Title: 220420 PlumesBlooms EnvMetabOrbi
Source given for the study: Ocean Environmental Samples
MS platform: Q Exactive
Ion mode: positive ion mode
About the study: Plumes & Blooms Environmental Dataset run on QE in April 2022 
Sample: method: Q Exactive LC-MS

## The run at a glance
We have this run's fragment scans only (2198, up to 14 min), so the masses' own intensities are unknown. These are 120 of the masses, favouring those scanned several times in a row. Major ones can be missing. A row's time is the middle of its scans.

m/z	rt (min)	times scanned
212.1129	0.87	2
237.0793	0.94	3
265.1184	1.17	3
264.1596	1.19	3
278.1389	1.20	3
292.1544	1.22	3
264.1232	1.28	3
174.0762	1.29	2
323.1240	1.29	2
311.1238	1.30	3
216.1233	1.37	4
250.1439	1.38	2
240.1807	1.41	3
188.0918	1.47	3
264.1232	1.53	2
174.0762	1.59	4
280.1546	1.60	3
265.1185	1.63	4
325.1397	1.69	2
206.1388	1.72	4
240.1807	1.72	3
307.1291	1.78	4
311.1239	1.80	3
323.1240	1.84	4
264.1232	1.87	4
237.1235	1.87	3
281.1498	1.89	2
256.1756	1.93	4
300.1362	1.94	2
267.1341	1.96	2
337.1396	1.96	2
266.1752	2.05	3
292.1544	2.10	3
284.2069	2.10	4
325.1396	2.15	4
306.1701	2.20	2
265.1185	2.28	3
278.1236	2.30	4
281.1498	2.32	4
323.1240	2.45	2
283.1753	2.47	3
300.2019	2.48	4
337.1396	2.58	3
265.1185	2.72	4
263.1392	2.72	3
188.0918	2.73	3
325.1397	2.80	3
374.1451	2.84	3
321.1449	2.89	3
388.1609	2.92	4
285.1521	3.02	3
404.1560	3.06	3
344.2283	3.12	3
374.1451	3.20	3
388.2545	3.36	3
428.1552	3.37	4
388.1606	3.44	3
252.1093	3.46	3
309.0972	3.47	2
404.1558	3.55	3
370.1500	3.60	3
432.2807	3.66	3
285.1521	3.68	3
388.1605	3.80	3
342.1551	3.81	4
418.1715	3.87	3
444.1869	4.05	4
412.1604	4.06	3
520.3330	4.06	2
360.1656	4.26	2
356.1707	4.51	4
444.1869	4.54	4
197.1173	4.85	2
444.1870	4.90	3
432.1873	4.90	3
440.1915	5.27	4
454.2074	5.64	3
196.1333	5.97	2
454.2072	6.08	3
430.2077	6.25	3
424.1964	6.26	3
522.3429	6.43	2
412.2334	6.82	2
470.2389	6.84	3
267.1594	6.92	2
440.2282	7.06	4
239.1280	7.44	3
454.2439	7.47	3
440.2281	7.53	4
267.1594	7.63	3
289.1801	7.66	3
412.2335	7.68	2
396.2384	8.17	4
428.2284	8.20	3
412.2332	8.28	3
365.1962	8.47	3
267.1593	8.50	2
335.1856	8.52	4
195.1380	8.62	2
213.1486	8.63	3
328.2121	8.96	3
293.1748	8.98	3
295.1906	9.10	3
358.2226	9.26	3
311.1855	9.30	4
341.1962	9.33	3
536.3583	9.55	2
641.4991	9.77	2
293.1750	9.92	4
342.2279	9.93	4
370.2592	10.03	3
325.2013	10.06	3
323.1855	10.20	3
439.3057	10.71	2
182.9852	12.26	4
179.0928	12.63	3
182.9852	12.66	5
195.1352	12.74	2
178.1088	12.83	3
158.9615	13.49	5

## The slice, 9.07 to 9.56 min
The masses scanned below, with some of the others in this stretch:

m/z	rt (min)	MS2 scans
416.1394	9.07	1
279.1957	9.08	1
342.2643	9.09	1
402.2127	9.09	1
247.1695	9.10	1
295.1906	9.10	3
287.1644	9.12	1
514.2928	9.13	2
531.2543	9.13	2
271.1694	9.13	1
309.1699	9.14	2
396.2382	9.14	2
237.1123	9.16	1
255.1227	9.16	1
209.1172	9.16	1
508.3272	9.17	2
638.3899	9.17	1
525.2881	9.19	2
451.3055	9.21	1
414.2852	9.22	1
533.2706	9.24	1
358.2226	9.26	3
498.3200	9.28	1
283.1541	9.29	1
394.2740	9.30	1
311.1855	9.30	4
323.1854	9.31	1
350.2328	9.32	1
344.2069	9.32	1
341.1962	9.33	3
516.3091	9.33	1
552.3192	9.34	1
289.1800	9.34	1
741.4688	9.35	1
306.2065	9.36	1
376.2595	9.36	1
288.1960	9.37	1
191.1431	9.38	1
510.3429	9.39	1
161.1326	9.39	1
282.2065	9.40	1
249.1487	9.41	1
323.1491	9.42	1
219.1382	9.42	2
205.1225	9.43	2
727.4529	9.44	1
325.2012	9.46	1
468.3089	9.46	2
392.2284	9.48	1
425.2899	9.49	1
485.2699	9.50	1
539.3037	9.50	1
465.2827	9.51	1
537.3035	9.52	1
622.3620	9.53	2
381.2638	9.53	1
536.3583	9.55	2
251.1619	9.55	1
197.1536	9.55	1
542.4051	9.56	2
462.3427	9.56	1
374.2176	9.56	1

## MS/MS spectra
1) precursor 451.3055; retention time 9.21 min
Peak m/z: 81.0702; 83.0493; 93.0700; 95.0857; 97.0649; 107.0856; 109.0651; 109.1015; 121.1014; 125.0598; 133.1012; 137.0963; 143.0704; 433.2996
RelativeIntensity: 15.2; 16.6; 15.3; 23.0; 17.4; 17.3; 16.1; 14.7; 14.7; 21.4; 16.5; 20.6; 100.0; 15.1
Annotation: C26H43O6+; most likely C26H42O6 as [M+H]+. No structure assigned. (p = 0.84).
Peak assignments: 143.0704 C7H11O3+ | 137.0963 C9H13O+ | 125.0598 C7H9O2+ | 121.1014 C9H13+ | 109.1015 C8H13+ | 109.0651 C7H9O+ | 107.0856 C8H11+ | 97.0649 C6H9O+ | 95.0857 C7H11+ | 93.0700 C7H9+ | 83.0493 C5H7O+ | 81.0702 C6H9+

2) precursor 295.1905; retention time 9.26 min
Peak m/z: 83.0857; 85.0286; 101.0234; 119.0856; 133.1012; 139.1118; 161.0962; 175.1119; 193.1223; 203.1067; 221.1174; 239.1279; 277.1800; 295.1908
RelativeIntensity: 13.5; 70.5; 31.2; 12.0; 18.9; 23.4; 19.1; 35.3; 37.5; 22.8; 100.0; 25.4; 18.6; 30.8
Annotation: Ion formula C17H27O4+; adduct and structure open. (p = 1.00).
Peak assignments: 295.1908 C17H27O4+ precursor | 277.1800 C17H25O3+ (loss of H2O) | 239.1279 C13H19O4+ (loss of C4H8) | 221.1174 C13H17O3+ (loss of C4H10O) | 193.1223 C12H17O2+ | 175.1119 C12H15O+ | 161.0962 C11H13O+ | 139.1118 C9H15O+ | 119.0856 C9H11+ | 101.0234 C4H5O3+ | 85.0286 C4H5O2+ | 83.0857 C6H11+

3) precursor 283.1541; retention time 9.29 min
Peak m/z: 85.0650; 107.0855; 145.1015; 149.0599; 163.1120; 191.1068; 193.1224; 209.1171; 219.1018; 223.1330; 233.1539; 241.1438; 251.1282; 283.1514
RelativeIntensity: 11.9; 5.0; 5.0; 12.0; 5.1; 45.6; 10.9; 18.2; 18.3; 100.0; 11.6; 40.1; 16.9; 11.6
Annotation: C15H23O5+; most likely C15H22O5 as [M+H]+. No structure assigned. (p = 0.87).
Peak assignments: 283.1514 C15H23O5+ precursor | 251.1282 C14H19O4+ (loss of CH4O) | 241.1438 C13H21O4+ (loss of C2H2O) | 223.1330 C13H19O3+ (loss of C2H4O2) | 219.1018 C13H15O3+ | 209.1171 C12H17O3+ (loss of C3H6O2) | 193.1224 C12H17O2+ (loss of C3H6O3) | 191.1068 C12H15O2+ (loss of C3H8O3) | 163.1120 C11H15O+ | 149.0599 C9H9O2+ | 107.0855 C8H11+ | 85.0650 C5H9O+

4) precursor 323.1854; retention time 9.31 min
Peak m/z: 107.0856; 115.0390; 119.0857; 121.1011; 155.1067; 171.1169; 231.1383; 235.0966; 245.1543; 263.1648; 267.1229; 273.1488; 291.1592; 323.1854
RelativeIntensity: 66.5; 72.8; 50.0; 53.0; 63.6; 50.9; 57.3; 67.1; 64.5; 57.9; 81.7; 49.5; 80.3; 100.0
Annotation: Ion formula C18H27O5+; adduct and structure open. (p = 0.99).
Peak assignments: 323.1854 C18H27O5+ precursor | 291.1592 C17H23O4+ (loss of CH4O) | 273.1488 C17H21O3+ | 267.1229 C14H19O5+ (loss of C4H8) | 263.1648 C16H23O3+ (loss of C2H4O2) | 245.1543 C16H21O2+ (loss of C2H6O3) | 235.0966 C13H15O4+ (loss of C5H12O) | 231.1383 C15H19O2+ (loss of C3H8O3) | 171.1169 C13H15+ | 155.1067 C9H15O2+ | 121.1011 C9H13+ | 119.0857 C9H11+ | 115.0390 C5H7O3+ | 107.0856 C8H11+

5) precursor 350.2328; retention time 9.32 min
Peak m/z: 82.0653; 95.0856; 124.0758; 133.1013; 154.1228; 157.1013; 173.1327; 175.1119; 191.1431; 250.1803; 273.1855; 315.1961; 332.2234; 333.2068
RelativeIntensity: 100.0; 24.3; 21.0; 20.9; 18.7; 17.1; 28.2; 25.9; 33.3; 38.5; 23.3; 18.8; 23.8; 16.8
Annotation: Ion formula C20H32NO4+; adduct and structure open. (p = 1.00).
Peak assignments: 333.2068 C20H29O4+ (loss of NH3) | 332.2234 C20H30NO3+ (loss of H2O) | 315.1961 C20H27O3+ (loss of H2O + NH3) | 273.1855 C18H25O2+ (loss of C2H7NO2) | 250.1803 C15H24NO2+ | 191.1431 C13H19O+ | 175.1119 C12H15O+ | 173.1327 C13H17+ | 157.1013 C12H13+ | 154.1228 C9H16NO+ | 124.0758 C7H10NO+ | 95.0856 C7H11+ | 82.0653 C5H8N+

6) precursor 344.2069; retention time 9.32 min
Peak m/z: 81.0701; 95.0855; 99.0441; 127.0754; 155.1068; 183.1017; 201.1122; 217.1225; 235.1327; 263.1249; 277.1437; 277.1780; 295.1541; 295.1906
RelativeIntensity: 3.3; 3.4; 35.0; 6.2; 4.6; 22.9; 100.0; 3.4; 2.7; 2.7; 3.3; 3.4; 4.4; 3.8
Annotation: Ion formula C17H30NO6+; adduct and structure open. (p = 0.95).
Peak assignments: 295.1541 C16H23O5+ | 201.1122 C10H17O4+ | 183.1017 C10H15O3+ | 155.1068 C9H15O2+ | 127.0754 C7H11O2+ | 99.0441 C5H7O2+

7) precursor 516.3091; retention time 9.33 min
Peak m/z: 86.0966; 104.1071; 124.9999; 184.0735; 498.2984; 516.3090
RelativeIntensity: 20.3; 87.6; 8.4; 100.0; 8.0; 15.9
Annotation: Fragments are those of a lysophosphatidylcholine. Mass fits LPC 18:4, C26H46NO7P, as [M+H]+.
Peak assignments: 516.3090 C26H47NO7P+ precursor | 498.2984 C26H45NO6P+ (loss of H2O) | 184.0735 C5H15NO4P+ | 124.9999 C2H6O4P+ | 104.1071 C5H14NO+ | 86.0966 C5H12N+

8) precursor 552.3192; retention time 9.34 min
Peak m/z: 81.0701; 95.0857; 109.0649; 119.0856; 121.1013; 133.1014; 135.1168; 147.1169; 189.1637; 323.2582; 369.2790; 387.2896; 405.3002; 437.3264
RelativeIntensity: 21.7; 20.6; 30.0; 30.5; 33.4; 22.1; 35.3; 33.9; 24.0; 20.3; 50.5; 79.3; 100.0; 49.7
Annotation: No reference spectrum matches. No formula scored well. By mass alone: 147.1169 C11H15+, 135.1168 C10H15+, 121.1013 C9H13+, 119.0856 C9H11+, 109.0649 C7H9O+, 95.0857 C7H11+, 81.0701 C6H9+.

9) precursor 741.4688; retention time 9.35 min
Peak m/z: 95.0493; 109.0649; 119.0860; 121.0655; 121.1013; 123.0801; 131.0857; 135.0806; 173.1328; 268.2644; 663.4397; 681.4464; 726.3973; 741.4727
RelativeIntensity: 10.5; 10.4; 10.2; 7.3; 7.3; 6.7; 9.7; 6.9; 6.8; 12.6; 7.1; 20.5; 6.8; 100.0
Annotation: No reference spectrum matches. No formula scored well. By mass alone: 173.1328 C13H17+, 135.0806 C9H11O+, 131.0857 C10H11+, 123.0801 C8H11O+, 121.1013 C9H13+, 119.0860 C9H11+, 109.0649 C7H9O+, 95.0493 C6H7O+.

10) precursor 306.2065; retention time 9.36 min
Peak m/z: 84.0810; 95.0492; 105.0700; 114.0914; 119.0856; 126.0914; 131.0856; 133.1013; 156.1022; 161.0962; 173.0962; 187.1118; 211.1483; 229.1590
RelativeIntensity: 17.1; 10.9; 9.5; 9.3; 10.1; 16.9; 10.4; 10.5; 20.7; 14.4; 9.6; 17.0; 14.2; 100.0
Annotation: Ion formula C18H28NO3+; adduct and structure open. (p = 1.00).
Peak assignments: 229.1590 C16H21O+ (loss of C2H7NO2) | 211.1483 C16H19+ | 187.1118 C13H15O+ | 173.0962 C12H13O+ | 161.0962 C11H13O+ | 156.1022 C8H14NO2+ | 131.0856 C10H11+ | 126.0914 C7H12NO+ | 119.0856 C9H11+ | 114.0914 C6H12NO+ | 105.0700 C8H9+ | 95.0492 C6H7O+ | 84.0810 C5H10N+

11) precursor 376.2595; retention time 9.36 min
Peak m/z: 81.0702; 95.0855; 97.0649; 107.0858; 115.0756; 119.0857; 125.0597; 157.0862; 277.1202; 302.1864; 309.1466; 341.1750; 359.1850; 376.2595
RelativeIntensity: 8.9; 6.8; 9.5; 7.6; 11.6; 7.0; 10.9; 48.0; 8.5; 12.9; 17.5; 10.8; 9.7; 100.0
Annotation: C21H34N3O3+; most likely C21H33N3O3 as [M+H]+. No structure assigned. This scan alone may not settle the call. (p = 0.78).
Chance of each structure for C21H33N3O3 [M+H]+: CC(C)(C)C(=O)Nc1cc(NC(=O)C(C)(C)C)cc(NC(=O)C(C)(C)C)c1: 19% | something else: 81%
Peak assignments: 376.2595 C21H34N3O3+ precursor | 302.1864 C17H24N3O2+ (loss of C4H10O) | 157.0862 C8H13O3+ | 125.0597 C7H9O2+ | 119.0857 C9H11+ | 115.0756 C6H11O2+ | 107.0858 C8H11+ | 97.0649 C6H9O+ | 95.0855 C7H11+ | 81.0702 C6H9+

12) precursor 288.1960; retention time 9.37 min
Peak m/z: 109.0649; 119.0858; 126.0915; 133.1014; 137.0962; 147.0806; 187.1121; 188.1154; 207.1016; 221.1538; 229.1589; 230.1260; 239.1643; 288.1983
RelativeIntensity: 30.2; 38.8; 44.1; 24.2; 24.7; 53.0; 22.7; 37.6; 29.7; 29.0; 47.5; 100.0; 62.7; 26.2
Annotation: Ion formula probably C18H26NO2+. (p = 0.72).
Peak assignments: 288.1983 C18H26NO2+ precursor | 229.1589 C16H21O+ (loss of C2H5NO) | 221.1538 C14H21O2+ (loss of C4H5N) | 187.1121 C13H15O+ | 147.0806 C10H11O+ | 137.0962 C9H13O+ | 119.0858 C9H11+ | 109.0649 C7H9O+

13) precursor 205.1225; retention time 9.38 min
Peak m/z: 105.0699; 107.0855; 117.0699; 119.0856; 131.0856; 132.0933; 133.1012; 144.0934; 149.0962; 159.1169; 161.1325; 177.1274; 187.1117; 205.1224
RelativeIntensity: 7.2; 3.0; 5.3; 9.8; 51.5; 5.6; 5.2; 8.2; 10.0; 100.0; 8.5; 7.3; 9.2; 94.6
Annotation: Ion formula C13H17O2+; adduct and structure open. (p = 1.00).
Peak assignments: 205.1224 C13H17O2+ precursor | 187.1117 C13H15O+ (loss of H2O) | 177.1274 C12H17O+ (loss of CO) | 161.1325 C12H17+ (loss of CO2) | 159.1169 C12H15+ (loss of CH2O2) | 149.0962 C10H13O+ (loss of C3H4O) | 131.0856 C10H11+ (loss of C3H6O2) | 119.0856 C9H11+ (loss of C4H6O2) | 117.0699 C9H9+ (loss of C4H8O2) | 105.0699 C8H9+

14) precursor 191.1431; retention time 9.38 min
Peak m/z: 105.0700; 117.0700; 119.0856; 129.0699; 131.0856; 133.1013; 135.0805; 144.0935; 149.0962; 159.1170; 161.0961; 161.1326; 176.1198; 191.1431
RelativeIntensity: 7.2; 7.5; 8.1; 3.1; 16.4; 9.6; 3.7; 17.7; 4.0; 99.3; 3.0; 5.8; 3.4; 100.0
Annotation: Ion formula C13H19O+; adduct and structure open. (p = 1.00). Likely class: Benzene and substituted derivatives.
Peak assignments: 191.1431 C13H19O+ precursor | 161.1326 C12H17+ (loss of CH2O) | 159.1170 C12H15+ (loss of CH4O) | 149.0962 C10H13O+ (loss of C3H6) | 144.0935 C11H12+• | 131.0856 C10H11+ (loss of C3H8O) | 119.0856 C9H11+ (loss of C4H8O) | 117.0700 C9H9+ (loss of C4H10O) | 105.0700 C8H9+ (loss of C5H10O)

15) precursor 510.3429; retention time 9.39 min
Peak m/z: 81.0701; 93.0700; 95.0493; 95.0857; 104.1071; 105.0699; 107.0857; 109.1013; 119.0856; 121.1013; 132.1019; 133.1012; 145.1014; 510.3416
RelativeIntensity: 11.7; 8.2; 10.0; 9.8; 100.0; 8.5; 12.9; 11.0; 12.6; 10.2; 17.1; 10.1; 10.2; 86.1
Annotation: Likely LDGCC 18:4, CCC=CCC=CCC=CCC=CCCCCC(=O)OCC(O)COC(OCC[N+](C)(C)C)C(=O)[O-] or a close isomer (C28H47NO7, [M+H]+). (p = 0.71).
Peak assignments: 510.3416 C28H48NO7+ precursor | 132.1019 C6H14NO2+ | 121.1013 C9H13+ | 119.0856 C9H11+ | 109.1013 C8H13+ | 107.0857 C8H11+ | 105.0699 C8H9+ | 104.1071 C5H14NO+ | 95.0857 C7H11+ | 95.0493 C6H7O+ | 93.0700 C7H9+ | 81.0701 C6H9+

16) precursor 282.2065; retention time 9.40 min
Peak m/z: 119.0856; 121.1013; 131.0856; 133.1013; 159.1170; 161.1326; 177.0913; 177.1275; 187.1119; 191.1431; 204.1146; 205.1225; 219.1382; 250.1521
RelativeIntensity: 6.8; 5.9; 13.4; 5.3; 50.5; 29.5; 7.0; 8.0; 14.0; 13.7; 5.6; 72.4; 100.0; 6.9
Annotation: C16H28NO3+; most likely C16H24O3 as [M+NH4]+. No structure assigned. (p = 0.81).
Peak assignments: 219.1382 C14H19O2+ | 205.1225 C13H17O2+ | 191.1431 C13H19O+ (loss of C3H9NO2) | 187.1119 C13H15O+ | 177.1275 C12H17O+ | 161.1326 C12H17+ | 131.0856 C10H11+ | 121.1013 C9H13+ | 119.0856 C9H11+

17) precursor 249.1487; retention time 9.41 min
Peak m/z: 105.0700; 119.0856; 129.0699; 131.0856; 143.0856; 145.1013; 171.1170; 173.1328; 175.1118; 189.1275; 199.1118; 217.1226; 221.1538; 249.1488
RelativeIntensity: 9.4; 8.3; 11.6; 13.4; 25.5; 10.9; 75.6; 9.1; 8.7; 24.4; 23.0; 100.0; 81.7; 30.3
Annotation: Ion formula C15H21O3+; adduct and structure open. (p = 1.00).
Peak assignments: 249.1488 C15H21O3+ precursor | 221.1538 C14H21O2+ (loss of CO) | 217.1226 C14H17O2+ (loss of CH4O) | 199.1118 C14H15O+ | 189.1275 C13H17O+ (loss of C2H4O2) | 175.1118 C12H15O+ (loss of C3H6O2) | 173.1328 C13H17+ (loss of C2H4O3) | 171.1170 C13H15+ (loss of C2H6O3) | 143.0856 C11H11+ | 131.0856 C10H11+ | 129.0699 C10H9+ | 119.0856 C9H11+ | 105.0700 C8H9+

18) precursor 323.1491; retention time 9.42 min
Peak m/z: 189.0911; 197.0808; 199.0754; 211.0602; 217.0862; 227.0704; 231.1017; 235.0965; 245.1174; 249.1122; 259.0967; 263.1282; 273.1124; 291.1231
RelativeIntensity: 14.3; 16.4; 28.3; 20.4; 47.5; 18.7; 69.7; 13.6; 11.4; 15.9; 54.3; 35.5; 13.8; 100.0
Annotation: [M+H]+ of C17H22O6; a weak lead is COC(=O)CCC(C)=CCC1=C(C)C(=O)C(OC)=C(OC)C1=O or something close to it. (p = 0.51).
Chance of each structure for C17H22O6 [M+H]+: COC(=O)CCC(C)=CCC1=C(C)C(=O)C(OC)=C(OC)C1=O: 35% | COC(=O)C1CCC(C2=C(C)C(=O)C(OC)=C(OC)C2=O)CC1: 3% | something else: 62%
Peak assignments: 291.1231 C16H19O5+ (loss of CH4O) | 273.1124 C16H17O4+ | 263.1282 C15H19O4+ (loss of C2H4O2) | 259.0967 C15H15O4+ | 249.1122 C14H17O4+ (loss of C3H6O2) | 245.1174 C15H17O3+ (loss of C2H6O3) | 235.0965 C13H15O4+ (loss of C4H8O2) | 231.1017 C14H15O3+ (loss of C3H8O3) | 227.0704 C14H11O3+ | 217.0862 C13H13O3+ | 211.0602 C10H11O5+ | 197.0808 C10H13O4+ | 189.0911 C12H13O2+

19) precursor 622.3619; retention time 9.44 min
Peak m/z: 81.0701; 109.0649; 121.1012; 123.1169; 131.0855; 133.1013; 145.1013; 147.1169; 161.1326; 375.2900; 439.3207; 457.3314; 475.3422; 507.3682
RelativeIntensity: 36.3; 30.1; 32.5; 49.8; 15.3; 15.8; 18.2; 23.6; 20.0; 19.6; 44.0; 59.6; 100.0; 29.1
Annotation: C30H56NO10S+; most likely C30H52O10S as [M+NH4]+. No structure assigned. (p = 0.82).
Peak assignments: 475.3422 C29H47O5+ | 457.3314 C29H45O4+ | 439.3207 C29H43O3+ | 375.2900 C24H39O3+ | 161.1326 C12H17+ | 147.1169 C11H15+ | 131.0855 C10H11+ | 123.1169 C9H15+ | 121.1012 C9H13+ | 109.0649 C7H9O+ | 81.0701 C6H9+

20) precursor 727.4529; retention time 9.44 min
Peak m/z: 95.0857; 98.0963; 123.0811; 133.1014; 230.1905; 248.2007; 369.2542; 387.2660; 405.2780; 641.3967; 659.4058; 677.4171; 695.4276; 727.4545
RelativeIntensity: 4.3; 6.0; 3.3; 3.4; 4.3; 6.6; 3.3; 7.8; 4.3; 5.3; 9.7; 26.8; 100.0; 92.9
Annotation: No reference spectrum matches. No formula scored well. Losses from the precursor: CH4O to 695.4276. By mass alone: 98.0963 C6H12N+.

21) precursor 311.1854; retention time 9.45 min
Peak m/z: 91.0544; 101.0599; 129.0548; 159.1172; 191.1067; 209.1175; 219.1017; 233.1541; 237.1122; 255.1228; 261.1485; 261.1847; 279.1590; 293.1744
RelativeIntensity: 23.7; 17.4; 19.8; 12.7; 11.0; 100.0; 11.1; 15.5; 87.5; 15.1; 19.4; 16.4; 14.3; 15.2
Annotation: Ion formula C17H27O5+; adduct and structure open. (p = 0.90).
Peak assignments: 293.1744 C17H25O4+ (loss of H2O) | 279.1590 C16H23O4+ (loss of CH4O) | 261.1485 C16H21O3+ | 255.1228 C13H19O5+ (loss of C4H8) | 237.1122 C13H17O4+ (loss of C4H10O) | 233.1541 C15H21O2+ (loss of C2H6O3) | 209.1175 C12H17O3+ | 191.1067 C12H15O2+ | 159.1172 C12H15+ | 129.0548 C6H9O3+ | 101.0599 C5H9O2+ | 91.0544 C7H7+

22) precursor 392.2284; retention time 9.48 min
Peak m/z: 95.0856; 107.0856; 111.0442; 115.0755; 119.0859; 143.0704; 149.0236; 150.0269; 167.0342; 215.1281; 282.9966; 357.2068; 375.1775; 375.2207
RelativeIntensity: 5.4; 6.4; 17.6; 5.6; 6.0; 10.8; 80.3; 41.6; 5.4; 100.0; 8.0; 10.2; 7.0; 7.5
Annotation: C18H34NO8+; most likely C18H30O8 as [M+NH4]+. No structure assigned. (p = 0.95).
Peak assignments: 215.1281 C11H19O4+ | 167.0342 C8H7O4+ | 149.0236 C8H5O3+ | 143.0704 C7H11O3+ | 119.0859 C9H11+ | 115.0755 C6H11O2+ | 111.0442 C6H7O2+ | 107.0856 C8H11+ | 95.0856 C7H11+

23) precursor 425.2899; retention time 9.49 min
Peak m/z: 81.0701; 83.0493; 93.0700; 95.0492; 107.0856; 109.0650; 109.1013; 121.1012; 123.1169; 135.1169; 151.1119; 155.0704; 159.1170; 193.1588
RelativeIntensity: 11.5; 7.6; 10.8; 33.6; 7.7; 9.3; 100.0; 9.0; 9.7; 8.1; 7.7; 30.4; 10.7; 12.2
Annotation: Ion formula C24H41O6+; adduct and structure open. (p = 1.00).
Peak assignments: 193.1588 C13H21O+ | 159.1170 C12H15+ | 155.0704 C8H11O3+ | 151.1119 C10H15O+ | 135.1169 C10H15+ | 123.1169 C9H15+ | 121.1012 C9H13+ | 109.1013 C8H13+ | 109.0650 C7H9O+ | 107.0856 C8H11+ | 95.0492 C6H7O+ | 93.0700 C7H9+ | 83.0493 C5H7O+ | 81.0701 C6H9+

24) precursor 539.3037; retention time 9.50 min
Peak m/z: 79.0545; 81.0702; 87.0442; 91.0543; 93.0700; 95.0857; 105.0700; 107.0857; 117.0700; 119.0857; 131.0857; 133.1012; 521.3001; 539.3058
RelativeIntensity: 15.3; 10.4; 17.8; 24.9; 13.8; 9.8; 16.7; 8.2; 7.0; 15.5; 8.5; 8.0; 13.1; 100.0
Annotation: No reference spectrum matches. Tentative formulas, best first: C29H47O7S+ 0.75. If right, neutral C29H46O7S, [M+H]+. Assuming C29H47O7S+: fragments: 131.0857 C10H11+, 119.0857 C9H11+, 117.0700 C9H9+, 107.0857 C8H11+, 105.0700 C8H9+, 95.0857 C7H11+, 93.0700 C7H9+, 91.0543 C7H7+, 87.0442 C4H7O2+, 81.0702 C6H9+, 79.0545 C6H7+.

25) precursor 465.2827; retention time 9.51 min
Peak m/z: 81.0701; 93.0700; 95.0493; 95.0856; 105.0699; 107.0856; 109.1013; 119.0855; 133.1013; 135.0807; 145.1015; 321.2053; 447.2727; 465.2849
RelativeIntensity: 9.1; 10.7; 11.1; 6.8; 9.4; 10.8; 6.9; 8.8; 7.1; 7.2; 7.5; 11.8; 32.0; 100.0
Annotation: Ion formula probably C24H42NaO7+. (p = 0.79).
Peak assignments: 465.2849 C24H42NaO7+ precursor | 447.2727 C24H40NaO6+ (loss of H2O) | 135.0807 C9H11O+ | 119.0855 C9H11+ | 109.1013 C8H13+ | 107.0856 C8H11+ | 105.0699 C8H9+ | 95.0856 C7H11+ | 95.0493 C6H7O+ | 93.0700 C7H9+ | 81.0701 C6H9+

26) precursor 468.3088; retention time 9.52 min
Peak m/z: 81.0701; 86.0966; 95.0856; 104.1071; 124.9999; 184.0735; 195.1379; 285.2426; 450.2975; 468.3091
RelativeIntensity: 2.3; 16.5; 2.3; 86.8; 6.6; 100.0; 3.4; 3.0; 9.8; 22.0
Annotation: lysophosphatidylcholine; LPC 14:0; C22H46NO7P; [M+H]+.
Peak assignments: 468.3091 C22H47NO7P+ precursor | 450.2975 C22H45NO6P+ (loss of H2O) | 184.0735 C5H15NO4P+ | 124.9999 C2H6O4P+ | 104.1071 C5H14NO+ | 86.0966 C5H12N+

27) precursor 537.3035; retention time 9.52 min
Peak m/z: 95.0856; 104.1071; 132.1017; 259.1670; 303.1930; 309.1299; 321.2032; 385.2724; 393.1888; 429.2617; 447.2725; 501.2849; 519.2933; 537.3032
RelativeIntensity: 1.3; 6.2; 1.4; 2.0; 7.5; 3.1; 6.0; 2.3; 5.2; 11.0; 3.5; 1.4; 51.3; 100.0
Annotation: C27H46NaO9+; most likely C27H46O9 as [M+Na]+. No structure assigned. (p = 0.97).
Peak assignments: 537.3032 C27H46NaO9+ precursor | 519.2933 C27H44NaO8+ (loss of H2O) | 447.2725 C24H40NaO6+ (loss of C3H6O3) | 429.2617 C24H38NaO5+ | 393.1888 C19H30NaO7+ | 385.2724 C23H38NaO3+ | 321.2032 C17H30NaO4+ | 303.1930 C17H28NaO3+

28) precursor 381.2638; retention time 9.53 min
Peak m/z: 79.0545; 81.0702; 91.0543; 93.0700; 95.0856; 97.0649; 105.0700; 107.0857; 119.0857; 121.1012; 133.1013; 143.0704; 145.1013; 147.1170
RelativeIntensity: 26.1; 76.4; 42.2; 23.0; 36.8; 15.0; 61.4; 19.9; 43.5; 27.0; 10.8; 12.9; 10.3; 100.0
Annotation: C22H37O5+; most likely C22H36O5 as [M+H]+. No structure assigned. (p = 0.78).
Peak assignments: 147.1170 C11H15+ | 143.0704 C7H11O3+ | 121.1012 C9H13+ | 119.0857 C9H11+ | 107.0857 C8H11+ | 105.0700 C8H9+ | 97.0649 C6H9O+ | 95.0856 C7H11+ | 93.0700 C7H9+ | 91.0543 C7H7+ | 81.0702 C6H9+ | 79.0545 C6H7+

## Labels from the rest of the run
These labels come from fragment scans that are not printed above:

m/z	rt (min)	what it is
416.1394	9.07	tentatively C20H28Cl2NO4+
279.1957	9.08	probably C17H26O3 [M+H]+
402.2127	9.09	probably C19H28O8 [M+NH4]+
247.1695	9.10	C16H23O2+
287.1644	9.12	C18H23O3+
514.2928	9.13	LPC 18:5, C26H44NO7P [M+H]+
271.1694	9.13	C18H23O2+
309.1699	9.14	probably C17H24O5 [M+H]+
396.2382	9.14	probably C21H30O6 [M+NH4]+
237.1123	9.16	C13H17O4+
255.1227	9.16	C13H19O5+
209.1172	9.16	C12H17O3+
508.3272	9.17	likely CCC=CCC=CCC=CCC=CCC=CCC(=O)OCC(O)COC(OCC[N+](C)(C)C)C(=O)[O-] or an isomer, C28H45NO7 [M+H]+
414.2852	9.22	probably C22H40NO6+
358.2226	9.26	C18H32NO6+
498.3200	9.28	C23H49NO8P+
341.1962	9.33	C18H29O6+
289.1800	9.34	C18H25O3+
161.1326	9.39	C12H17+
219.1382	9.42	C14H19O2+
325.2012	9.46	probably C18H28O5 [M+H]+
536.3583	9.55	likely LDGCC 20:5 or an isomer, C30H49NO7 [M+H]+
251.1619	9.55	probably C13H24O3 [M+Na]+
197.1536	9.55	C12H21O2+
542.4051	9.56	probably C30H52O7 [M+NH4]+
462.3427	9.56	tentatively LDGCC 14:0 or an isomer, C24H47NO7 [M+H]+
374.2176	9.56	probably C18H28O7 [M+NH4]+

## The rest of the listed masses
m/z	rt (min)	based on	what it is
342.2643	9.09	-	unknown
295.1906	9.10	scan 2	C17H27O4+
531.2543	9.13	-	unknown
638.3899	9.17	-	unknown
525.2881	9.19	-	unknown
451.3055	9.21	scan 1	probably C26H42O6 [M+H]+
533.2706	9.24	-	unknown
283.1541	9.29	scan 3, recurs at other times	probably C15H22O5 [M+H]+ (perhaps background, or a peak's tail)
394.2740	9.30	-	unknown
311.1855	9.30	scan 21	C17H27O5+
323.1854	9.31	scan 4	C18H27O5+
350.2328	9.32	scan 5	C20H32NO4+
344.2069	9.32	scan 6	C17H30NO6+
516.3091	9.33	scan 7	LPC 18:4, C26H46NO7P [M+H]+
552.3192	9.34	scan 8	unknown
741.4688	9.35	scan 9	unknown
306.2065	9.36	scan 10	C18H28NO3+
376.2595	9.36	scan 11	probably C21H33N3O3 [M+H]+
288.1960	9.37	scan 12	tentatively C18H26NO2+
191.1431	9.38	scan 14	C13H19O+
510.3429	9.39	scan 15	likely LDGCC 18:4 or an isomer, C28H47NO7 [M+H]+
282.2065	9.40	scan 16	probably C16H24O3 [M+NH4]+
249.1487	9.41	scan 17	C15H21O3+
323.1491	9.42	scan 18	tentatively COC(=O)CCC(C)=CCC1=C(C)C(=O)C(OC)=C(OC)C1=O or an isomer, C17H22O6 [M+H]+
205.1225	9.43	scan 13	C13H17O2+
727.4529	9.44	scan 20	unknown
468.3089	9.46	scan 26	LPC 14:0, C22H46NO7P [M+H]+
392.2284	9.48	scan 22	probably C18H30O8 [M+NH4]+
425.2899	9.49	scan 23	C24H41O6+
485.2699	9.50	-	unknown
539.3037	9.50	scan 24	unknown
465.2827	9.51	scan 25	tentatively C24H42NaO7+
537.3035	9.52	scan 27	probably C27H46O9 [M+Na]+
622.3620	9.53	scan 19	probably C30H52O10S [M+NH4]+
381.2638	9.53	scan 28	probably C22H36O5 [M+H]+